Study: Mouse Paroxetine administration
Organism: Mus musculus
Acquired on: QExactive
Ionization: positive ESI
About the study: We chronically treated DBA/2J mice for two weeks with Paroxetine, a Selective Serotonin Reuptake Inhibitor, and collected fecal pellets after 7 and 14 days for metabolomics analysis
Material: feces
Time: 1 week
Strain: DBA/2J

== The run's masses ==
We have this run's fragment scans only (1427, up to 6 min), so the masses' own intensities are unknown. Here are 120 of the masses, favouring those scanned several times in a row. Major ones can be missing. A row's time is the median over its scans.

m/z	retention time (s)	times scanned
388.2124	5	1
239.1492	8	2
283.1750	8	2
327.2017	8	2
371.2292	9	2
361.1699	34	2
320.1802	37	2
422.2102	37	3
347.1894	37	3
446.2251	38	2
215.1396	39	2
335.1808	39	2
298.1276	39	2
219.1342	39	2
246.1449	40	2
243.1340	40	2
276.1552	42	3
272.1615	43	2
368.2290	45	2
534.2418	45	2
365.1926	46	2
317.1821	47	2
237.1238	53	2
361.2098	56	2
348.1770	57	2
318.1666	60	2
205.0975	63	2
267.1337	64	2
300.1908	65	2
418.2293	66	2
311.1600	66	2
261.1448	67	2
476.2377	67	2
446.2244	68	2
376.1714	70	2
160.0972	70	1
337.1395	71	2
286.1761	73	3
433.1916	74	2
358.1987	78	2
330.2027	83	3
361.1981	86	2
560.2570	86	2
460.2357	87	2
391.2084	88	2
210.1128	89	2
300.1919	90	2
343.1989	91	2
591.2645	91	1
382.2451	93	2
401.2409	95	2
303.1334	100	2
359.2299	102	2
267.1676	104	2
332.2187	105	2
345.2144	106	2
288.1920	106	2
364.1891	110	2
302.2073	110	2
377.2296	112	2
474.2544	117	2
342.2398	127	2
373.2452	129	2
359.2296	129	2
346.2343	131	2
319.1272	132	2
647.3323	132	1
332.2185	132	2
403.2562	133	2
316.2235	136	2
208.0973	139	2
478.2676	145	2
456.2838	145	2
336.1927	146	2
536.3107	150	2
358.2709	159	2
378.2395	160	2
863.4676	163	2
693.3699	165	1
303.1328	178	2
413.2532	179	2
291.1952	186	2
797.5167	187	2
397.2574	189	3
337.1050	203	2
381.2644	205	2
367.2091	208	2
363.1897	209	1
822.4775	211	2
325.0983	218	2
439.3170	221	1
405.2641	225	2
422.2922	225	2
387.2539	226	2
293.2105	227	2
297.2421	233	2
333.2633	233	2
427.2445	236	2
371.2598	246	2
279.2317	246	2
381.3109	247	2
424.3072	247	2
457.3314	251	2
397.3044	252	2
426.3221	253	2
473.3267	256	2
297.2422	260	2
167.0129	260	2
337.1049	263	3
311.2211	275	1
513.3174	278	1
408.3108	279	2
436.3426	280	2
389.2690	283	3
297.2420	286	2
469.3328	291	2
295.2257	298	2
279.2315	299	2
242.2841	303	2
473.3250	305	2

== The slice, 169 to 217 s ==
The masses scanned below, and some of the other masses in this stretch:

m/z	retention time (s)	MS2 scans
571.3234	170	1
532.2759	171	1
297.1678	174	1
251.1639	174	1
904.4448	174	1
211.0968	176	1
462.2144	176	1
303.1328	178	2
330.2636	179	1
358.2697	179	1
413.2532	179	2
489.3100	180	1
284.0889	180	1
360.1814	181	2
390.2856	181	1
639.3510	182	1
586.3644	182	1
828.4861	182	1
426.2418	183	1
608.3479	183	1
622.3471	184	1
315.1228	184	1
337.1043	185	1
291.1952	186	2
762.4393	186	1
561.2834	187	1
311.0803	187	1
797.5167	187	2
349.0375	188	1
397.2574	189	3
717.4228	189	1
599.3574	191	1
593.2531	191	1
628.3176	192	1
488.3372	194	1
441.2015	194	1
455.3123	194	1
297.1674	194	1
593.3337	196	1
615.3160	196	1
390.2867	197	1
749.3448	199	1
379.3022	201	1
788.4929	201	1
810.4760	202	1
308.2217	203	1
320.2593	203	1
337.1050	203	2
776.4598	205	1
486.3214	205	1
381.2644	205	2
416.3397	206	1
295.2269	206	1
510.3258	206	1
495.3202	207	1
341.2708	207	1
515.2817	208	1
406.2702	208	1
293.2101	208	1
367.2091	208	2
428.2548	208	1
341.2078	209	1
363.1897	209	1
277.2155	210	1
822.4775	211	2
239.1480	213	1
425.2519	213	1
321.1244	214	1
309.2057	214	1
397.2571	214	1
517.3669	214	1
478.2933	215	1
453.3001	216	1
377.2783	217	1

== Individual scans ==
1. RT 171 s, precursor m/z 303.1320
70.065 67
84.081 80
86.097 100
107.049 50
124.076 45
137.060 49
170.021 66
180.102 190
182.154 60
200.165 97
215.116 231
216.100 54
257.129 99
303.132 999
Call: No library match. Formula: undetermined. Fragments with one fitting formula: 86.097 C5H12N+, 84.081 C5H10N+, 70.065 C4H8N+. Commonly read as 86.097 (leucine or isoleucine immonium), 84.081 (lysine or pipecolate immonium), 70.065 (proline immonium), though other structures fit.

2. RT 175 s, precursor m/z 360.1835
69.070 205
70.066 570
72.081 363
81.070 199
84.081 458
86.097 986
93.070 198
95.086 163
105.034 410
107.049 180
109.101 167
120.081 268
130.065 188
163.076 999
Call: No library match. Candidate ion formulas, none certain: C17H30NO5S+, score 0.57. Assuming C17H30NO5S+: fragment formulas: 163.076 C10H11O2+, 130.065 C9H8N+, 109.101 C8H13+, 107.049 C7H7O+, 105.034 C7H5O+, 95.086 C7H11+, 93.070 C7H9+, 86.097 C5H12N+, 84.081 C5H10N+, 81.070 C6H9+, 72.081 C4H10N+, 70.066 C4H8N+, 69.070 C5H9+.

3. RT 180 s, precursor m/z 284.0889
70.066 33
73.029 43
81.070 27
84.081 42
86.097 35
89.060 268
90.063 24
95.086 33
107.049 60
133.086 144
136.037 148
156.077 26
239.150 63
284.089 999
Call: Tentative composition C14H15NNaO4+. (p = 0.56).
Structure candidates for C14H15NO4 [M+Na]+, most likely first:
- O=C(CCc1ccc(O)cc1)N1CCC2OC2C1=O (in silico), p=0.12
- something else, p=0.88
Peaks:
- 70.066 C4H8N+
- 73.029 C3H5O2+
- 81.070 C6H9+
- 84.081 C5H10N+
- 95.086 C7H11+
- 107.049 C7H7O+
- 136.037 C5H7NNaO2+
- 284.089 C14H15NNaO4+ precursor

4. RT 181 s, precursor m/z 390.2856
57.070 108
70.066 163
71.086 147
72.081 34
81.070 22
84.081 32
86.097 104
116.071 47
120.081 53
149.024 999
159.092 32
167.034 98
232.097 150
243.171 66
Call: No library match. Formula: undetermined. Fragments with one fitting formula: 86.097 C5H12N+, 71.086 C5H11+, 70.066 C4H8N+, 57.070 C4H9+. Commonly read as 70.066 (proline immonium), though other structures fit.

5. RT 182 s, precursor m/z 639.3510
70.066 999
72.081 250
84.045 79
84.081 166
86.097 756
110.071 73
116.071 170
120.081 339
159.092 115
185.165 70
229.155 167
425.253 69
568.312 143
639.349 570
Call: Ion C31H48N6NaO7+, likely [M+Na]+ of C31H48N6O7; structure open. (p = 0.89). Class: Polypeptides. This ion alone may not settle the call.
Peaks:
- 70.066 C4H8N+
- 72.081 C4H10N+
- 84.045 C4H6NO+
- 84.081 C5H10N+
- 86.097 C5H12N+
- 110.071 C5H8N3+
- 116.071 C5H10NO2+
- 159.092 C10H11N2+
- 185.165 C10H21N2O+
- 229.155 C11H21N2O3+
- 639.349 C31H48N6NaO7+ precursor

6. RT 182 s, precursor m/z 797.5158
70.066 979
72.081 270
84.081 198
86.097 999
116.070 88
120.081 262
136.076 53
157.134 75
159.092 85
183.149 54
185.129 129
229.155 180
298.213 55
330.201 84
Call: Ion C38H69N8O10+, likely [M+H]+ of C38H68N8O10; structure open. A better scan would help confirm this. (p = 0.84).
Peaks:
- 70.066 C4H8N+
- 72.081 C4H10N+
- 84.081 C5H10N+
- 86.097 C5H12N+
- 116.070 C5H10NO2+
- 136.076 C8H10NO+
- 157.134 C8H17N2O+
- 159.092 C10H11N2+
- 183.149 C10H19N2O+
- 185.129 C9H17N2O2+
- 229.155 C11H21N2O3+
- 298.213 C15H28N3O3+

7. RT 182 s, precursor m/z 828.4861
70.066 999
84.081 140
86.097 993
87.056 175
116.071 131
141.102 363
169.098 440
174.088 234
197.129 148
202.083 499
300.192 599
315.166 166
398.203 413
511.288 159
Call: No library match. Formula: undetermined. Fragments with one fitting formula: 116.071 C5H10NO2+, 87.056 C3H7N2O+, 86.097 C5H12N+, 84.081 C5H10N+, 70.066 C4H8N+. Commonly read as 70.066 (proline immonium), though other structures fit.

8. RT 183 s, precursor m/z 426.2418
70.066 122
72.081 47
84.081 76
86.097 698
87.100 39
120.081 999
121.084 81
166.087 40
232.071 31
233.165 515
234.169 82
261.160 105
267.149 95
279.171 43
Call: Ion C24H32N3O4+, likely [M+H]+ of C24H31N3O4; structure open. (p = 0.99). Class: Polypeptides.
Structure candidates for C24H31N3O4 [M+H]+, most likely first:
- Phe-Leu-Phe, CC(C)CC(NC(=O)C(N)Cc1ccccc1)C(=O)NC(Cc1ccccc1)C(=O)O, p=0.25
- Leu-Phe-Phe, CC(C)CC(N)C(=O)NC(Cc1ccccc1)C(=O)NC(Cc1ccccc1)C(=O)O, p=0.14
- Phe-Phe-Leu, CC(C)CC(NC(=O)C(Cc1ccccc1)NC(=O)C(N)Cc1ccccc1)C(=O)O, p=0.04
- Phe-Ile-Phe, CCC(C)C(NC(=O)C(N)Cc1ccccc1)C(=O)NC(Cc1ccccc1)C(=O)O, p=0.03
- something else, p=0.54
Peaks:
- 70.066 C4H8N+
- 72.081 C4H10N+
- 84.081 C5H10N+
- 86.097 C5H12N+
- 166.087 C9H12NO2+
- 233.165 C14H21N2O+
- 261.160 C15H21N2O2+
- 267.149 C17H19N2O+
- 279.171 C15H23N2O3+

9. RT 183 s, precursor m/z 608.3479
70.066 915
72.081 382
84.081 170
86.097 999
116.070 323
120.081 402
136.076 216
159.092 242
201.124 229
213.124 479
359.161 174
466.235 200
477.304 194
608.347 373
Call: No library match. Formula: undetermined. Fragments with one fitting formula: 159.092 C10H11N2+, 116.070 C5H10NO2+, 86.097 C5H12N+, 84.081 C5H10N+, 72.081 C4H10N+, 70.066 C4H8N+. Commonly read as 159.092 (tryptophan immonium), 86.097 (leucine or isoleucine immonium), 84.081 (lysine or pipecolate immonium), though other structures fit.

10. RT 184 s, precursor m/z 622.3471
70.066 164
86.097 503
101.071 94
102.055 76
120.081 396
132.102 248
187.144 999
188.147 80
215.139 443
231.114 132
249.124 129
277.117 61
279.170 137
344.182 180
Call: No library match. Formula: undetermined. Fragments with one fitting formula: 102.055 C4H8NO2+, 101.071 C4H9N2O+, 86.097 C5H12N+, 70.066 C4H8N+. Commonly read as 86.097 (leucine or isoleucine immonium), 70.066 (proline immonium), though other structures fit.

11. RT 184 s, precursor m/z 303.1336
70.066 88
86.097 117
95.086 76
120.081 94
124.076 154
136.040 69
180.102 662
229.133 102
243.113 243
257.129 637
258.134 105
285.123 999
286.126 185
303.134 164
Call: Ion C16H19N2O4+, likely [M+H]+ of C16H18N2O4; structure open. A better scan would help confirm this. (p = 0.72).
Peaks:
- 70.066 C4H8N+
- 86.097 C5H12N+
- 95.086 C7H11+
- 124.076 C7H10NO+
- 136.040 C7H6NO2+
- 180.102 C10H14NO2+
- 229.133 C14H17N2O+
- 243.113 C14H15N2O2+
- 257.129 C15H17N2O2+
- 285.123 C16H17N2O3+
- 303.134 C16H19N2O4+ precursor

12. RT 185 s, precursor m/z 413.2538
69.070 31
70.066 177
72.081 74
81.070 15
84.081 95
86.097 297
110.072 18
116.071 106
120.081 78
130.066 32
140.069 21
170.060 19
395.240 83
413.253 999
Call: Tentative composition C23H33N4O3+. This ion alone may not settle the call. (p = 0.81).
Peaks:
- 69.070 C5H9+
- 70.066 C4H8N+
- 72.081 C4H10N+
- 81.070 C6H9+
- 84.081 C5H10N+
- 86.097 C5H12N+
- 110.072 C5H8N3+
- 116.071 C5H10NO2+
- 130.066 C9H8N+
- 170.060 C11H8NO+
- 413.253 C23H33N4O3+ precursor

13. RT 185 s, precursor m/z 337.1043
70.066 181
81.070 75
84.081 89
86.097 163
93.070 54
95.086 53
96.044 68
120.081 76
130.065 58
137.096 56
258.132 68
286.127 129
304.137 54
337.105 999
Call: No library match. Formula: undetermined. Fragments with one fitting formula: 130.065 C9H8N+, 95.086 C7H11+, 93.070 C7H9+, 86.097 C5H12N+, 84.081 C5H10N+, 81.070 C6H9+, 70.066 C4H8N+. Commonly read as 130.065 (indole methylene), 86.097 (leucine or isoleucine immonium), 84.081 (lysine or pipecolate immonium), though other structures fit.

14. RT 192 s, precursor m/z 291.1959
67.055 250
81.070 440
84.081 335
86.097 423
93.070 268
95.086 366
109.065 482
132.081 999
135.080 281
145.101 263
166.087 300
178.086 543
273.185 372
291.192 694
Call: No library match. Formula: undetermined. Losses from the precursor: H2O to 273.185. Fragments with one fitting formula: 145.101 C11H13+, 95.086 C7H11+, 93.070 C7H9+, 86.097 C5H12N+, 84.081 C5H10N+, 81.070 C6H9+, 67.055 C5H7+. Commonly read as 86.097 (leucine or isoleucine immonium), 84.081 (lysine or pipecolate immonium), though other structures fit.

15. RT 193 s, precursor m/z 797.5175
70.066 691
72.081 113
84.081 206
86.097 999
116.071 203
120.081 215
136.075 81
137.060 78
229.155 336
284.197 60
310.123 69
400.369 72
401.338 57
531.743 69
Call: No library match. Formula: undetermined. Fragments with one fitting formula: 116.071 C5H10NO2+, 86.097 C5H12N+, 84.081 C5H10N+, 72.081 C4H10N+, 70.066 C4H8N+. Commonly read as 86.097 (leucine or isoleucine immonium), 84.081 (lysine or pipecolate immonium), 70.066 (proline immonium), though other structures fit.

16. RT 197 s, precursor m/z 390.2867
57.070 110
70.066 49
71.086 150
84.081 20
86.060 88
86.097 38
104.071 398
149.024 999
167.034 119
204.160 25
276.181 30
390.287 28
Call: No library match. Formula: undetermined. Fragments with one fitting formula: 104.071 C4H10NO2+, 86.060 C4H8NO+, 71.086 C5H11+, 57.070 C4H9+.

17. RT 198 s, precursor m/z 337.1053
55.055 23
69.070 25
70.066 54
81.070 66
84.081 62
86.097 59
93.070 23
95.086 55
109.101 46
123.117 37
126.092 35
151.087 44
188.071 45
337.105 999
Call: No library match. Formula: undetermined. Fragments with one fitting formula: 126.092 C7H12NO+, 123.117 C9H15+, 109.101 C8H13+, 95.086 C7H11+, 93.070 C7H9+, 86.097 C5H12N+, 84.081 C5H10N+, 81.070 C6H9+, 70.066 C4H8N+, 69.070 C5H9+, 55.055 C4H7+. Commonly read as 86.097 (leucine or isoleucine immonium), 84.081 (lysine or pipecolate immonium), 70.066 (proline immonium), though other structures fit.

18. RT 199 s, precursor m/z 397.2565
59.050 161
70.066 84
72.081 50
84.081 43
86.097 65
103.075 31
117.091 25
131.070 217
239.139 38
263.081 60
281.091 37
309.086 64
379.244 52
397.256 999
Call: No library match. Formula: undetermined. Fragments with one fitting formula: 86.097 C5H12N+, 84.081 C5H10N+, 72.081 C4H10N+, 70.066 C4H8N+, 59.050 C3H7O+. Commonly read as 86.097 (leucine or isoleucine immonium), 84.081 (lysine or pipecolate immonium), 70.066 (proline immonium), though other structures fit.

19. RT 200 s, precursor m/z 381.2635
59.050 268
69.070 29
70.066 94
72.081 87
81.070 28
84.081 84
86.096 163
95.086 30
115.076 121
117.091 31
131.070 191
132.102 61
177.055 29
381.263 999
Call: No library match. Formula: undetermined. Fragments with one fitting formula: 132.102 C6H14NO2+, 117.091 C6H13O2+, 95.086 C7H11+, 86.096 C5H12N+, 84.081 C5H10N+, 81.070 C6H9+, 72.081 C4H10N+, 70.066 C4H8N+, 69.070 C5H9+, 59.050 C3H7O+. Commonly read as 86.096 (leucine or isoleucine immonium), 84.081 (lysine or pipecolate immonium), 70.066 (proline immonium), though other structures fit.

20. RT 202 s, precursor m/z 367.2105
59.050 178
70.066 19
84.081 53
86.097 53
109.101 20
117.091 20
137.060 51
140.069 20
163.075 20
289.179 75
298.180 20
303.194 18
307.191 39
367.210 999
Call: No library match. Formula: undetermined. Losses from the precursor: C2H4O2 to 307.191, CH2O2 + H2O to 303.194. Fragments with one fitting formula: 109.101 C8H13+, 86.097 C5H12N+, 84.081 C5H10N+, 70.066 C4H8N+, 59.050 C3H7O+. Commonly read as 86.097 (leucine or isoleucine immonium), 84.081 (lysine or pipecolate immonium), though other structures fit.

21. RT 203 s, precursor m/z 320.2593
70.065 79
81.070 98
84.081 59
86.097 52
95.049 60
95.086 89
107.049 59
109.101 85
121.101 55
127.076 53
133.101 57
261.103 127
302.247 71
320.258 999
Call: Composition C20H34NO2+; not identified further. (p = 1.00).
Peaks:
- 81.070 C6H9+
- 95.049 C6H7O+
- 95.086 C7H11+
- 107.049 C7H7O+
- 109.101 C8H13+
- 121.101 C9H13+
- 127.076 C7H11O2+
- 133.101 C10H13+
- 302.247 C20H32NO+
- 320.258 C20H34NO2+ precursor

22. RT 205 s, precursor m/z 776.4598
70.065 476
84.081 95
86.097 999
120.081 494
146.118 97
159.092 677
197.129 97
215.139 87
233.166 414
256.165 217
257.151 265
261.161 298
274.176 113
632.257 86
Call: Tentative composition C43H62N5O8+. (p = 0.55).
Peaks:
- 70.065 C4H8N+
- 84.081 C5H10N+
- 86.097 C5H12N+
- 146.118 C7H16NO2+
- 159.092 C10H11N2+
- 197.129 C10H17N2O2+
- 215.139 C10H19N2O3+
- 233.166 C14H21N2O+
- 256.165 C12H22N3O3+
- 257.151 C12H21N2O4+
- 261.161 C15H21N2O2+
- 274.176 C12H24N3O4+

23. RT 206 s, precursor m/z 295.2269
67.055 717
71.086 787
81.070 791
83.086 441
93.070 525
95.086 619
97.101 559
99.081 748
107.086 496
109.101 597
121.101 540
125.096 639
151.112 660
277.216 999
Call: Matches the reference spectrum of FA 18:3;O: C18H30O3, ion [M+H]+. Only the carbons, unsaturation and extra oxygens of the chain are known. Compound class: fatty acid.
Peaks:
- 67.055 C5H7+
- 71.086 C5H11+
- 81.070 C6H9+
- 83.086 C6H11+
- 93.070 C7H9+
- 95.086 C7H11+
- 97.101 C7H13+
- 99.081 C6H11O+
- 107.086 C8H11+
- 109.101 C8H13+
- 121.101 C9H13+
- 125.096 C8H13O+
- 151.112 C10H15O+
- 277.216 C18H29O2+

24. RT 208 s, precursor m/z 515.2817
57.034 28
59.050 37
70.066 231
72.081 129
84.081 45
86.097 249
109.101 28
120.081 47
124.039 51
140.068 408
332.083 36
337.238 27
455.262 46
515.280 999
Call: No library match. Formula: undetermined. Losses from the precursor: C2H4O2 to 455.262. Fragments with one fitting formula: 109.101 C8H13+, 86.097 C5H12N+, 84.081 C5H10N+, 72.081 C4H10N+, 70.066 C4H8N+, 59.050 C3H7O+, 57.034 C3H5O+. Commonly read as 86.097 (leucine or isoleucine immonium), 70.066 (proline immonium), though other structures fit.

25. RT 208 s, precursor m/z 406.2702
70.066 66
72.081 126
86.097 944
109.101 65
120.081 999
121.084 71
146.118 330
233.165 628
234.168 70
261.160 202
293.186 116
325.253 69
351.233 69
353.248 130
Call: Ion C22H36N3O4+, likely [M+H]+ of C22H35N3O4; structure open. (p = 0.80).
Peaks:
- 70.066 C4H8N+
- 72.081 C4H10N+
- 86.097 C5H12N+
- 109.101 C8H13+
- 146.118 C7H16NO2+
- 233.165 C14H21N2O+
- 261.160 C15H21N2O2+
- 293.186 C16H25N2O3+
- 353.248 C22H31N3O+•

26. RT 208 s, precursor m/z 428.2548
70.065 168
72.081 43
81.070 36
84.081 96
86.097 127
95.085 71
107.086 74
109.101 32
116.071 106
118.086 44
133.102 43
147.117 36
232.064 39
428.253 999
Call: Appears at about the same time as scan 25, and the two masses fit one molecule, C22H35N3O4, as [M+H]+ there and [M+Na]+ here. From this scan alone: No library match. Candidate ion formulas, none certain: C22H39NO5P+, score 0.40; C24H34N3O4+, score 0.12. Fragments with one fitting formula: 147.117 C11H15+, 133.102 C10H13+, 118.086 C5H12NO2+, 116.071 C5H10NO2+, 109.101 C8H13+, 107.086 C8H11+, 95.085 C7H11+, 86.097 C5H12N+, 84.081 C5H10N+, 81.070 C6H9+, 72.081 C4H10N+, 70.065 C4H8N+. Commonly read as 86.097 (leucine or isoleucine immonium), 84.081 (lysine or pipecolate immonium), 70.065 (proline immonium), though other structures fit.

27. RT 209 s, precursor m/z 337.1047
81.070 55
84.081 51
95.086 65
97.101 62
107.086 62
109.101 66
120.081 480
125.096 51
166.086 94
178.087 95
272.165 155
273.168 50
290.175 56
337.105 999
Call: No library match. Formula: undetermined. Fragments with one fitting formula: 109.101 C8H13+, 107.086 C8H11+, 97.101 C7H13+, 95.086 C7H11+, 84.081 C5H10N+, 81.070 C6H9+.

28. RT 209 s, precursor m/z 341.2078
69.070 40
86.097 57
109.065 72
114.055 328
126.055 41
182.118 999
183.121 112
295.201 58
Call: Ion C17H29N2O5+, likely [M+H]+ of C17H28N2O5; structure open. (p = 0.80). Class: Carboxylic acids and derivatives. A better scan would help confirm this.
Peaks:
- 86.097 C5H12N+
- 109.065 C7H9O+
- 114.055 C5H8NO2+
- 126.055 C6H8NO2+
- 182.118 C10H16NO2+
- 295.201 C16H27N2O3+

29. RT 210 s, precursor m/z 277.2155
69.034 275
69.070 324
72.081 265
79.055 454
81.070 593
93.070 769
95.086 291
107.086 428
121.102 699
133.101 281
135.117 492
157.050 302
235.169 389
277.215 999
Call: Appears at about the same time as scan 23, and the two masses fit one molecule, C18H30O3, as [M+H]+ there and [M+H-H2O]+ here. Without that clue: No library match. Formula: undetermined. Losses from the precursor: C3H6 to 235.169. Fragments with one fitting formula: 135.117 C10H15+, 133.101 C10H13+, 121.102 C9H13+, 107.086 C8H11+, 95.086 C7H11+, 93.070 C7H9+, 81.070 C6H9+, 79.055 C6H7+, 72.081 C4H10N+, 69.070 C5H9+, 69.034 C4H5O+.

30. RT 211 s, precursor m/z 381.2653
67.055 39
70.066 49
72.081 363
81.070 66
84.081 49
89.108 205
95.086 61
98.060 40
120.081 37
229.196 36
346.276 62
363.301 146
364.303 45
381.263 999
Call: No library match. Formula: undetermined. Fragments with one fitting formula: 95.086 C7H11+, 89.108 C4H13N2+, 84.081 C5H10N+, 81.070 C6H9+, 72.081 C4H10N+, 70.066 C4H8N+, 67.055 C5H7+.

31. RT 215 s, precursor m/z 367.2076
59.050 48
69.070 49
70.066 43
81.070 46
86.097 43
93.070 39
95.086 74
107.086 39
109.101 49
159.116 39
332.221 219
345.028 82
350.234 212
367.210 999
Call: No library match. Formula: undetermined. Fragments with one fitting formula: 159.116 C12H15+, 109.101 C8H13+, 107.086 C8H11+, 95.086 C7H11+, 93.070 C7H9+, 86.097 C5H12N+, 81.070 C6H9+, 70.066 C4H8N+, 69.070 C5H9+, 59.050 C3H7O+. Commonly read as 86.097 (leucine or isoleucine immonium), 70.066 (proline immonium), though other structures fit.

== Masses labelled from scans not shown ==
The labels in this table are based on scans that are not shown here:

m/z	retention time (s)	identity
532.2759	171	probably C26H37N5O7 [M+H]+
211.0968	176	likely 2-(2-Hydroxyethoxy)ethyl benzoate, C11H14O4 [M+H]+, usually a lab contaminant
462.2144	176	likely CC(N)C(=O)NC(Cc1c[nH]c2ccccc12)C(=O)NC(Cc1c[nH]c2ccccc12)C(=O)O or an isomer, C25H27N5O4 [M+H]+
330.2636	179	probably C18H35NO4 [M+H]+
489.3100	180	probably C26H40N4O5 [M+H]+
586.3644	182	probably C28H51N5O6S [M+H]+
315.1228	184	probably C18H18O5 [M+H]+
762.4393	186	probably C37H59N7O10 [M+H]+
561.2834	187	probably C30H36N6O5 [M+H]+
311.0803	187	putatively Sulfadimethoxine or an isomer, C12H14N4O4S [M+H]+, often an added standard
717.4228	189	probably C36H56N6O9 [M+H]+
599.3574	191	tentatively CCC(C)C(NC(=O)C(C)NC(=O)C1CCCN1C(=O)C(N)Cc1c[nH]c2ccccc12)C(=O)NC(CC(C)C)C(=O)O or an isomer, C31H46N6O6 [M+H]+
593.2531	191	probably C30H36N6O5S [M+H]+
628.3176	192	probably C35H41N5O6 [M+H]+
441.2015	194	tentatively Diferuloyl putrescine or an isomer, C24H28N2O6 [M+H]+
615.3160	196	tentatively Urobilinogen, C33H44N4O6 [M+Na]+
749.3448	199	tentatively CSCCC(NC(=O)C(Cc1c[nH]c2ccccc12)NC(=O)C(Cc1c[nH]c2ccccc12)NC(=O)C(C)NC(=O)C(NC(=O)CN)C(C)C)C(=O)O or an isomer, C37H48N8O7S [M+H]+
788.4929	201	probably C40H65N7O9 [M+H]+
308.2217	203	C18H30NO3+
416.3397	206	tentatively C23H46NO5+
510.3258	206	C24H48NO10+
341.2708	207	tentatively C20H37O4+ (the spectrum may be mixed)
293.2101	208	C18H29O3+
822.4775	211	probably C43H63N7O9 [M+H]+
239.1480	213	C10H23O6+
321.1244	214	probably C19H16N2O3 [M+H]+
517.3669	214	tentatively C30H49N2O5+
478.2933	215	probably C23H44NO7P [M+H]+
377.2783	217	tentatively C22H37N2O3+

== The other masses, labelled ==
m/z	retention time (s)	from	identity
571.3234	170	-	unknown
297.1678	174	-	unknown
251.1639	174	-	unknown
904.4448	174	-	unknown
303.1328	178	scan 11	probably C16H18N2O4 [M+H]+
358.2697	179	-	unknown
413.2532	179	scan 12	tentatively C23H33N4O3+
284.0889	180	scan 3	tentatively C14H15NNaO4+
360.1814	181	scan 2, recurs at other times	unknown (perhaps background, or a peak's tail)
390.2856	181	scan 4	unknown
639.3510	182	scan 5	probably C31H48N6O7 [M+Na]+
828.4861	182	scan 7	unknown
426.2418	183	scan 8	probably C24H31N3O4 [M+H]+
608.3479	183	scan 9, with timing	probably [M+Na]+ of the molecule that gives 586.3644 (C28H51N5O6S)
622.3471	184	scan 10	unknown
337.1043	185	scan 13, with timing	probably [M+Na]+ of the molecule that gives 315.1228 (C18H18O5)
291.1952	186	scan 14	unknown
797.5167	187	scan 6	probably C38H68N8O10 [M+H]+
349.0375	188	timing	probably [M+K]+ of the molecule that gives 311.0803 (putatively Sulfadimethoxine or an isomer), often an added standard
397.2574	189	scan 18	unknown
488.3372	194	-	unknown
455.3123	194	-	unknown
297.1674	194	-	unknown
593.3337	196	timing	probably [M+H]+ of the molecule that gives 615.3160 (tentatively Urobilinogen)
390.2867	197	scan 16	unknown
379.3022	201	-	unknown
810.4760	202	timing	probably [M+Na]+ of the molecule that gives 788.4929 (C40H65N7O9)
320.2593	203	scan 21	C20H34NO2+
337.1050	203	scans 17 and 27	unknown
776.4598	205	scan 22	tentatively C43H62N5O8+
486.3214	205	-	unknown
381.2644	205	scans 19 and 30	unknown
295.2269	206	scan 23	putatively FA 18:3;O, C18H30O3 [M+H]+
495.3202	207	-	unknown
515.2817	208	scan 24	unknown
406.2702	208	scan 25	probably C22H35N3O4 [M+H]+
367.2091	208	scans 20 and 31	unknown
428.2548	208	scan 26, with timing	probably [M+Na]+ of the molecule that gives 406.2702 (C22H35N3O4)
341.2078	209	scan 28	probably C17H28N2O5 [M+H]+
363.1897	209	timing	probably [M+Na]+ of the molecule that gives 341.2078 (C17H28N2O5)
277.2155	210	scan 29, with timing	probably [M+H-H2O]+ of the molecule that gives 295.2269 (putatively FA 18:3;O)
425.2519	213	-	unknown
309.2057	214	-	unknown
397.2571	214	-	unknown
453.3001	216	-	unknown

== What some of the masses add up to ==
- At 182 s, 2 masses probably come from one molecule, C28H51N5O6S: 586.3644 [M+H]+ and 608.3479 [M+Na]+.
- At 184 s, 2 masses probably come from one molecule, C18H18O5: 315.1228 [M+H]+ and 337.1043 [M+Na]+.
- At 187 s, 2 masses probably come from one molecule, putatively Sulfadimethoxine or an isomer (C12H14N4O4S), often an added standard: 311.0803 [M+H]+ and 349.0375 [M+K]+.
- At 196 s, 2 masses probably come from one molecule, tentatively Urobilinogen (C33H44N4O6): 615.3160 [M+Na]+ and 593.3337 [M+H]+.
- At 201 s, 2 masses probably come from one molecule, C40H65N7O9: 788.4929 [M+H]+ and 810.4760 [M+Na]+.
- At 206 s, 2 masses probably come from one molecule, putatively FA 18:3;O (C18H30O3): 295.2269 [M+H]+ and 277.2155 [M+H-H2O]+.
- At 208 s, 2 masses probably come from one molecule, C22H35N3O4: 406.2702 [M+H]+ and 428.2548 [M+Na]+.
- At 209 s, 2 masses probably come from one molecule, C17H28N2O5: 341.2078 [M+H]+ and 363.1897 [M+Na]+.